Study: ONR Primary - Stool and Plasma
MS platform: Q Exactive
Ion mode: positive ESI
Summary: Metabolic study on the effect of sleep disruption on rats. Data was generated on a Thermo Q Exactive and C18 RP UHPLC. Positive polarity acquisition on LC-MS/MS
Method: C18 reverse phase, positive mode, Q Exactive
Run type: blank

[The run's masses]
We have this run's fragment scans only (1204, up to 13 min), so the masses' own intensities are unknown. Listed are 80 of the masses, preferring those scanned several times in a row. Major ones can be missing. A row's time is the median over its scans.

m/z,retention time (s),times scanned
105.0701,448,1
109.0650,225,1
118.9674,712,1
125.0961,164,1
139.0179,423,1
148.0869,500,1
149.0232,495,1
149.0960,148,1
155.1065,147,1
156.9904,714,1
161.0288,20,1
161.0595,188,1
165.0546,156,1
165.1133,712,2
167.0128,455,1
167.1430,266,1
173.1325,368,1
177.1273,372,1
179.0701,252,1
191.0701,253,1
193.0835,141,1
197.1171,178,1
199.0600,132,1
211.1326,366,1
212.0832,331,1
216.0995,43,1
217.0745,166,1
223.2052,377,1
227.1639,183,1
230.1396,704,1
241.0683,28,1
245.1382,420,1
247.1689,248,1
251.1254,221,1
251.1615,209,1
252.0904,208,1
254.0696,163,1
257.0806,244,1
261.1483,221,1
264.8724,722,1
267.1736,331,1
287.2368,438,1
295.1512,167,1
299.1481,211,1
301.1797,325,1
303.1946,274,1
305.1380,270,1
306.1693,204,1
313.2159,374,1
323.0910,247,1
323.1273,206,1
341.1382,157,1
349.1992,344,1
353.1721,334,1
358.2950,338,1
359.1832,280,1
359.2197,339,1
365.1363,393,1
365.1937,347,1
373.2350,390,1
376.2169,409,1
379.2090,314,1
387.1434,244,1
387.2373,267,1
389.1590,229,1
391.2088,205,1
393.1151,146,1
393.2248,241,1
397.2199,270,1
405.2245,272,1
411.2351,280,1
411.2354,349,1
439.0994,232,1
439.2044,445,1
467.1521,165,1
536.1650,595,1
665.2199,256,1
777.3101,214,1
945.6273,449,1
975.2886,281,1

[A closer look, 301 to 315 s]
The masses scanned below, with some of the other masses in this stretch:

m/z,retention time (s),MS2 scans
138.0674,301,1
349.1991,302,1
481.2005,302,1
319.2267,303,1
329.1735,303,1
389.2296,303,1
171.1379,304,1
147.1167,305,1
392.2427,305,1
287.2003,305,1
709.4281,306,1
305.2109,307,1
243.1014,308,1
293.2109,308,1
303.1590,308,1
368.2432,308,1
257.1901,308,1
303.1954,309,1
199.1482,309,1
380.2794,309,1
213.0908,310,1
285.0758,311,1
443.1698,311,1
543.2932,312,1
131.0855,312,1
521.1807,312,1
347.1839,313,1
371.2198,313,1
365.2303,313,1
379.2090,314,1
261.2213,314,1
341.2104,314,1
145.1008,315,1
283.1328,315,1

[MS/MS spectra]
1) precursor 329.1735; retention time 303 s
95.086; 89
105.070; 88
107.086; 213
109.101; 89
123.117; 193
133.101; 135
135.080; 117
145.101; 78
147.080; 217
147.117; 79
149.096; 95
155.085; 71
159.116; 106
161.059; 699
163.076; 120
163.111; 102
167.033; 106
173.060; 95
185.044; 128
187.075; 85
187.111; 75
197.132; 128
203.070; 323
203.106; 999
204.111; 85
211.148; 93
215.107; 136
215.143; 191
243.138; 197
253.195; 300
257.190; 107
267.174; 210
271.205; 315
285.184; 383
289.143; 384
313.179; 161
Losses from the precursor: CO2 to 285.184, C5H8O4 to 197.132. By mass alone: 155.085 C12H11+, 149.096 C10H13O+, 147.117 C11H15+, 135.080 C9H11O+, 133.101 C10H13+, 123.117 C9H15+, 109.101 C8H13+, 107.086 C8H11+, 105.070 C8H9+, 95.086 C7H11+.

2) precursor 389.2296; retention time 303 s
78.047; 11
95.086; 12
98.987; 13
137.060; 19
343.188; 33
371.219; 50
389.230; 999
Likely formula C21H34O5 ([M+Na]+, ion C21H34NaO5+).

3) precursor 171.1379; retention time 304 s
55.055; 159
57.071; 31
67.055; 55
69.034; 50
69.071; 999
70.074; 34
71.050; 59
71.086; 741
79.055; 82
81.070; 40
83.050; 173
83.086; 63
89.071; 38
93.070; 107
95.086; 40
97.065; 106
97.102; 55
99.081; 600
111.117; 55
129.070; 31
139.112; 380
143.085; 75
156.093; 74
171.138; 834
The ion is C10H19O2+. Confidence 1.00.
Peaks:
- 55.055 C4H7+ loss of C6H12O2
- 67.055 C5H7+ loss of C5H12O2
- 69.034 C4H5O+ loss of C6H14O
- 69.071 C5H9+ loss of C5H10O2
- 71.050 C4H7O+ loss of C6H12O
- 71.086 C5H11+ loss of C5H8O2
- 79.055 C6H7+
- 81.070 C6H9+ loss of C4H10O2
- 83.050 C5H7O+ loss of C5H12O
- 83.086 C6H11+ loss of C4H8O2
- 93.070 C7H9+
- 95.086 C7H11+ loss of C3H8O2
- 97.065 C6H9O+ loss of C4H10O
- 97.102 C7H13+ loss of C3H6O2
- 99.081 C6H11O+ loss of C4H8O
- 111.117 C8H15+ loss of C2H4O2
- 139.112 C9H15O+ loss of CH4O
- 171.138 C10H19O2+ precursor

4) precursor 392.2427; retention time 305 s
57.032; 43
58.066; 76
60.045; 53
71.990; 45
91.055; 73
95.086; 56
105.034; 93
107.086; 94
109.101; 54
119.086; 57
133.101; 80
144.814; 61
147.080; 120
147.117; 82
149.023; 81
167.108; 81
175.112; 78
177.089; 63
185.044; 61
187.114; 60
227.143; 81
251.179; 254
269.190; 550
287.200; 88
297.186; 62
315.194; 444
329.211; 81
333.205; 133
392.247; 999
By mass alone: 147.117 C11H15+, 119.086 C9H11+, 109.101 C8H13+, 107.086 C8H11+, 95.086 C7H11+, 91.055 C7H7+, 60.045 C2H6NO+.

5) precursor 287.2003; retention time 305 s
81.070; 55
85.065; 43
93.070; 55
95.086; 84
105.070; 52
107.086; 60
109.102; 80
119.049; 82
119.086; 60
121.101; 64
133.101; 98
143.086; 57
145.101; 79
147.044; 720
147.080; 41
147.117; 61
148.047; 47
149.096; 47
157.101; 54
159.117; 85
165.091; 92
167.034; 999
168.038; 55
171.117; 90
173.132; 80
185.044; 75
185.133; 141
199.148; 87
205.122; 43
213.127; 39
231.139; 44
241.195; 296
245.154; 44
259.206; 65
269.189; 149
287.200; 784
The ion is C19H27O2+. Confidence 0.99.
Peaks:
- 81.070 C6H9+
- 85.065 C5H9O+
- 93.070 C7H9+ loss of C12H18O2
- 95.086 C7H11+ loss of C12H16O2
- 105.070 C8H9+ loss of C11H18O2
- 107.086 C8H11+ loss of C11H16O2
- 109.102 C8H13+ loss of C11H14O2
- 119.049 C8H7O+ loss of C11H20O
- 119.086 C9H11+ loss of C10H16O2
- 121.101 C9H13+ loss of C10H14O2
- 133.101 C10H13+ loss of C9H14O2
- 143.086 C11H11+ loss of C8H16O2
- 145.101 C11H13+ loss of C8H14O2
- 147.044 C9H7O2+ loss of C10H20
- 147.080 C10H11O+ loss of C9H16O
- 147.117 C11H15+ loss of C8H12O2
- 149.096 C10H13O+ loss of C9H14O
- 157.101 C12H13+ loss of C7H14O2
- 159.117 C12H15+ loss of C7H12O2
- 165.091 C10H13O2+ loss of C9H14
- 171.117 C13H15+ loss of C6H12O2
- 173.132 C13H17+ loss of C6H10O2
- 185.133 C14H17+ loss of C5H10O2
- 199.148 C15H19+ loss of C4H8O2
- 205.122 C13H17O2+ loss of C6H10
- 231.139 C15H19O2+ loss of C4H8
- 241.195 C18H25+ loss of CH2O2
- 245.154 C16H21O2+ loss of C3H6
- 259.206 C18H27O+ loss of CO
- 287.200 C19H27O2+ precursor

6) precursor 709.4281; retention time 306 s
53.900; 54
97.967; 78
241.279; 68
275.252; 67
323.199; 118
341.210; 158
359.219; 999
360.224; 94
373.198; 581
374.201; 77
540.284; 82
Ion formula probably C40H62NaO9+. Confidence 0.51.
Peaks:
- 323.199 C20H28NaO2+
- 341.210 C20H30NaO3+
- 359.219 C20H32NaO4+
- 373.198 C20H30NaO5+

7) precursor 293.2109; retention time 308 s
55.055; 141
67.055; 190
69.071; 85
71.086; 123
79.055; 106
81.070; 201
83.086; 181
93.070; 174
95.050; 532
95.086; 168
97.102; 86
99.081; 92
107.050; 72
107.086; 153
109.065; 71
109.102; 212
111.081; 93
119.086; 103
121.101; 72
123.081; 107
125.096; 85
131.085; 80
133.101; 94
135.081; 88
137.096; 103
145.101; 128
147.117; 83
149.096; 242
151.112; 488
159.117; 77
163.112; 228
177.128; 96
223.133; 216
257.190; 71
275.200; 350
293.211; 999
The ion is C18H29O3+. Confidence 1.00.
Peaks:
- 55.055 C4H7+
- 67.055 C5H7+
- 69.071 C5H9+
- 71.086 C5H11+
- 79.055 C6H7+
- 81.070 C6H9+
- 83.086 C6H11+
- 93.070 C7H9+
- 95.050 C6H7O+ loss of C12H22O2
- 95.086 C7H11+ loss of C11H18O3
- 97.102 C7H13+ loss of C11H16O3
- 99.081 C6H11O+ loss of C12H18O2
- 107.050 C7H7O+ loss of C11H22O2
- 107.086 C8H11+ loss of C10H18O3
- 109.065 C7H9O+ loss of C11H20O2
- 109.102 C8H13+ loss of C10H16O3
- 111.081 C7H11O+ loss of C11H18O2
- 119.086 C9H11+ loss of C9H18O3
- 121.101 C9H13+ loss of C9H16O3
- 123.081 C8H11O+ loss of C10H18O2
- 125.096 C8H13O+ loss of C10H16O2
- 131.085 C10H11+ loss of C8H18O3
- 133.101 C10H13+ loss of C8H16O3
- 135.081 C9H11O+ loss of C9H18O2
- 137.096 C9H13O+ loss of C9H16O2
- 145.101 C11H13+ loss of C7H16O3
- 147.117 C11H15+ loss of C7H14O3
- 149.096 C10H13O+ loss of C8H16O2
- 151.112 C10H15O+ loss of C8H14O2
- 159.117 C12H15+ loss of C6H14O3
- 163.112 C11H15O+ loss of C7H14O2
- 177.128 C12H17O+ loss of C6H12O2
- 223.133 C13H19O3+ loss of C5H10
- 257.190 C18H25O+ loss of 2 H2O
- 275.200 C18H27O2+ loss of H2O
- 293.211 C18H29O3+ precursor

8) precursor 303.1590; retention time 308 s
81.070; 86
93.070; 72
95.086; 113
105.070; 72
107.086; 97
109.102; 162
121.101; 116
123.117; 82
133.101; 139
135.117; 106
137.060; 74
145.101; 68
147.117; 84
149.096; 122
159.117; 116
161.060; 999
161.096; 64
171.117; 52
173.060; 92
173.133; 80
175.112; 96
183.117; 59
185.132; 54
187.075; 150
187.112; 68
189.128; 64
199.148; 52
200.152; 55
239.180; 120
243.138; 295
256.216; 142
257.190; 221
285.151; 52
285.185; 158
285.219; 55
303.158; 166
The ion is C18H23O4+. Confidence 0.99.
Peaks:
- 81.070 C6H9+
- 93.070 C7H9+
- 95.086 C7H11+
- 105.070 C8H9+ loss of C10H14O4
- 107.086 C8H11+ loss of C10H12O4
- 109.102 C8H13+ loss of C10H10O4
- 121.101 C9H13+ loss of C9H10O4
- 123.117 C9H15+ loss of C9H8O4
- 133.101 C10H13+ loss of C8H10O4
- 135.117 C10H15+ loss of C8H8O4
- 137.060 C8H9O2+ loss of C10H14O2
- 145.101 C11H13+ loss of C7H10O4
- 147.117 C11H15+ loss of C7H8O4
- 149.096 C10H13O+ loss of C8H10O3
- 159.117 C12H15+ loss of C6H8O4
- 161.060 C10H9O2+ loss of C8H14O2
- 161.096 C11H13O+ loss of C7H10O3
- 171.117 C13H15+ loss of C5H8O4
- 173.060 C11H9O2+ loss of C7H14O2
- 173.133 C13H17+ loss of C5H6O4
- 175.112 C12H15O+ loss of C6H8O3
- 183.117 C14H15+ loss of C4H8O4
- 185.132 C14H17+ loss of C4H6O4
- 187.075 C12H11O2+ loss of C6H12O2
- 187.112 C13H15O+ loss of C5H8O3
- 189.128 C13H17O+ loss of C5H6O3
- 199.148 C15H19+ loss of C3H4O4
- 243.138 C16H19O2+ loss of C2H4O2
- 303.158 C18H23O4+ precursor

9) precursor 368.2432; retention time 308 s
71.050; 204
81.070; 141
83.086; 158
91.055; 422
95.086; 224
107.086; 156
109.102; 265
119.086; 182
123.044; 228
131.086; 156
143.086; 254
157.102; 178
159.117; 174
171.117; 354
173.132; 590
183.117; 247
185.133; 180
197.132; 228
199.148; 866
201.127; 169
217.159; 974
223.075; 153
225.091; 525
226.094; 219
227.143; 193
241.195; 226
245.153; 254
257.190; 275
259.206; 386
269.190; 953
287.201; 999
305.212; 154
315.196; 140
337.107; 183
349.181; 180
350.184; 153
Likely formula C20H30O5 ([M+NH4]+, ion C20H34NO5+). Confidence 0.95.
Peaks:
- 71.050 C4H7O+
- 81.070 C6H9+
- 83.086 C6H11+
- 91.055 C7H7+
- 95.086 C7H11+
- 107.086 C8H11+
- 109.102 C8H13+
- 119.086 C9H11+
- 123.044 C7H7O2+
- 131.086 C10H11+
- 143.086 C11H11+
- 157.102 C12H13+
- 159.117 C12H15+
- 171.117 C13H15+
- 173.132 C13H17+ loss of C7H17NO5
- 183.117 C14H15+
- 185.133 C14H17+
- 197.132 C15H17+
- 199.148 C15H19+
- 201.127 C14H17O+
- 217.159 C15H21O+ loss of C5H13NO4
- 241.195 C18H25+
- 257.190 C18H25O+
- 259.206 C18H27O+ loss of C2H7NO4
- 287.201 C19H27O2+
- 305.212 C19H29O3+ loss of CH5NO2
- 315.196 C20H27O3+ loss of 2 H2O + NH3

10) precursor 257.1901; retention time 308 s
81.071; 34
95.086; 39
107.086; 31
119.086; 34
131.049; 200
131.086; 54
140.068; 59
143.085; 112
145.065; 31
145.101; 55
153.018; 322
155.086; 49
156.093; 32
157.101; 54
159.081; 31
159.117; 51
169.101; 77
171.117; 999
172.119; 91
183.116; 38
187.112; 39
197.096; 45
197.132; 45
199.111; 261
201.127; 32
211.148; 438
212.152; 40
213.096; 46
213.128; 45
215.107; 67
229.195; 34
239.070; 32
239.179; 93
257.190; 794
The ion is C18H25O+. Confidence 0.99.
Peaks:
- 131.049 C9H7O+ loss of C9H18
- 131.086 C10H11+ loss of C8H14O
- 143.085 C11H11+ loss of C7H14O
- 145.101 C11H13+ loss of C7H12O
- 155.086 C12H11+ loss of C6H14O
- 157.101 C12H13+ loss of C6H12O
- 159.117 C12H15+ loss of C6H10O
- 169.101 C13H13+ loss of C5H12O
- 171.117 C13H15+ loss of C5H10O
- 197.132 C15H17+ loss of C3H8O
- 199.111 C14H15O+ loss of C4H10
- 211.148 C16H19+ loss of C2H6O
- 213.128 C15H17O+ loss of C3H8
- 257.190 C18H25O+ precursor

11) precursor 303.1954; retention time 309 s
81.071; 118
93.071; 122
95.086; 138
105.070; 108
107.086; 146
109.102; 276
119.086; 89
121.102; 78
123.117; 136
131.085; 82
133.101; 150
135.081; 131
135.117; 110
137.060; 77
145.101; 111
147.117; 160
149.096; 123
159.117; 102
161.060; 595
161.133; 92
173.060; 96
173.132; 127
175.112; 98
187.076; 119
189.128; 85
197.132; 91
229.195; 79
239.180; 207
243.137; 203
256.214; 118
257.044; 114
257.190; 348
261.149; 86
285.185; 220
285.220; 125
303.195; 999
The ion is C19H27O3+. Confidence 1.00.
Peaks:
- 81.071 C6H9+
- 93.071 C7H9+
- 95.086 C7H11+
- 105.070 C8H9+ loss of C11H18O3
- 107.086 C8H11+ loss of C11H16O3
- 109.102 C8H13+ loss of C11H14O3
- 119.086 C9H11+ loss of C10H16O3
- 121.102 C9H13+ loss of C10H14O3
- 123.117 C9H15+ loss of C10H12O3
- 131.085 C10H11+ loss of C9H16O3
- 133.101 C10H13+ loss of C9H14O3
- 135.081 C9H11O+ loss of C10H16O2
- 135.117 C10H15+ loss of C9H12O3
- 137.060 C8H9O2+ loss of C11H18O
- 145.101 C11H13+ loss of C8H14O3
- 147.117 C11H15+ loss of C8H12O3
- 149.096 C10H13O+ loss of C9H14O2
- 159.117 C12H15+ loss of C7H12O3
- 161.060 C10H9O2+ loss of C9H18O
- 161.133 C12H17+ loss of C7H10O3
- 173.060 C11H9O2+ loss of C8H18O
- 173.132 C13H17+ loss of C6H10O3
- 175.112 C12H15O+ loss of C7H12O2
- 187.076 C12H11O2+ loss of C7H16O
- 189.128 C13H17O+ loss of C6H10O2
- 197.132 C15H17+ loss of C4H10O3
- 229.195 C17H25+ loss of C2H2O3
- 239.180 C18H23+ loss of CH2O2 + H2O
- 257.190 C18H25O+ loss of CH2O2
- 261.149 C16H21O3+ loss of C3H6
- 303.195 C19H27O3+ precursor

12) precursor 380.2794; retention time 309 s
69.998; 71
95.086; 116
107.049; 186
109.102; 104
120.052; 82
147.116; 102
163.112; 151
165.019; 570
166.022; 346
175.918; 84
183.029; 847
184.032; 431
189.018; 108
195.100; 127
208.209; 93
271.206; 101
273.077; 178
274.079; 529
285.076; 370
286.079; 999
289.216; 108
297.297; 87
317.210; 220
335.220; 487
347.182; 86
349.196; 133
Ion formula probably C22H38NO4+.

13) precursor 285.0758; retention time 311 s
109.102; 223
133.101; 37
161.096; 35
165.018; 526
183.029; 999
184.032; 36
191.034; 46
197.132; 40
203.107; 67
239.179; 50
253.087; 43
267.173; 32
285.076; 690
Likely formula C16H12O5 ([M+H]+, ion C16H13O5+). Confidence 0.75.
Peaks:
- 165.018 C8H5O4+ loss of C8H8O
- 183.029 C8H7O5+ loss of C8H6
- 191.034 C10H7O4+ loss of C6H6O
- 285.076 C16H13O5+ precursor

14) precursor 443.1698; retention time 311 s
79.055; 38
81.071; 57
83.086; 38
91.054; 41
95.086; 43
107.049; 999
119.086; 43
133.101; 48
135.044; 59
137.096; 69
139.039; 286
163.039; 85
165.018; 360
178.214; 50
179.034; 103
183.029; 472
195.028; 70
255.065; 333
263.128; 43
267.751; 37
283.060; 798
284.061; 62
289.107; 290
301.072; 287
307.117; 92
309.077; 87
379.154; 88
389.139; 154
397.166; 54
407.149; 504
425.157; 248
Likely formula C24H26O8 ([M+H]+, ion C24H27O8+). Confidence 0.76.
Peaks:
- 81.071 C6H9+
- 91.054 C7H7+
- 95.086 C7H11+
- 107.049 C7H7O+
- 119.086 C9H11+
- 133.101 C10H13+
- 135.044 C8H7O2+
- 137.096 C9H13O+
- 139.039 C7H7O3+
- 163.039 C9H7O3+
- 165.018 C8H5O4+
- 179.034 C9H7O4+
- 183.029 C8H7O5+
- 195.028 C9H7O5+
- 255.065 C15H11O4+ loss of C9H16O4
- 263.128 C15H19O4+ loss of C9H8O4
- 283.060 C16H11O5+ loss of C8H16O3
- 301.072 C16H13O6+ loss of C8H14O2
- 307.117 C16H19O6+ loss of C8H8O2
- 309.077 C18H13O5+ loss of C6H14O3
- 379.154 C23H23O5+ loss of CH2O2 + H2O
- 389.139 C24H21O5+ loss of 3 H2O
- 397.166 C23H25O6+ loss of CH2O2
- 407.149 C24H23O6+ loss of 2 H2O

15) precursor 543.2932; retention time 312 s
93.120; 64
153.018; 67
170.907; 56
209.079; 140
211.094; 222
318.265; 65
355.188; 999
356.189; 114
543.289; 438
Likely formula C29H44O8 ([M+Na]+, ion C29H44NaO8+). Confidence 0.97.
Peaks:
- 153.018 C7H5O4+
- 209.079 C9H14NaO4+
- 211.094 C9H16NaO4+
- 355.188 C20H28NaO4+ loss of C9H16O4
- 543.289 C29H44NaO8+ precursor

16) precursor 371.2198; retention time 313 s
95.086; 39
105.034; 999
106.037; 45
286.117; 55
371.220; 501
Ion formula probably C21H32NaO4+. This scan alone may not settle the call. Confidence 0.79.
Peaks:
- 105.034 C7H5O+
- 371.220 C21H32NaO4+ precursor

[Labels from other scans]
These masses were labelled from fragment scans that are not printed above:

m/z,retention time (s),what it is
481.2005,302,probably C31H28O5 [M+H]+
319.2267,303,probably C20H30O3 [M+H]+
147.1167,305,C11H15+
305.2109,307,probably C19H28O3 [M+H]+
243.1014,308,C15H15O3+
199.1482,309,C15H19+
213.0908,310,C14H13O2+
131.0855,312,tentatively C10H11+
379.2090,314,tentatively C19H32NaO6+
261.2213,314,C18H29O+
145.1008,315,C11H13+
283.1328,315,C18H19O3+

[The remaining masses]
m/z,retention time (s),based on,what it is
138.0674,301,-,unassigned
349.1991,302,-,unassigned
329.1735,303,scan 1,unassigned
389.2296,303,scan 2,probably C21H34O5 [M+Na]+
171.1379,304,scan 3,C10H19O2+
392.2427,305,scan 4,unassigned
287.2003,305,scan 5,C19H27O2+
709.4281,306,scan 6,tentatively C40H62NaO9+
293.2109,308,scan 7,C18H29O3+
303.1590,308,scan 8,C18H23O4+
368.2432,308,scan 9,probably C20H30O5 [M+NH4]+
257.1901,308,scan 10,C18H25O+
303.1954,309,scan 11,C19H27O3+
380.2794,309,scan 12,tentatively C22H38NO4+
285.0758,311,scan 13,probably C16H12O5 [M+H]+
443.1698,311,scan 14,probably C24H26O8 [M+H]+
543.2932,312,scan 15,probably C29H44O8 [M+Na]+
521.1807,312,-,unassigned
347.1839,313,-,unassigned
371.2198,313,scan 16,tentatively C21H32NaO4+
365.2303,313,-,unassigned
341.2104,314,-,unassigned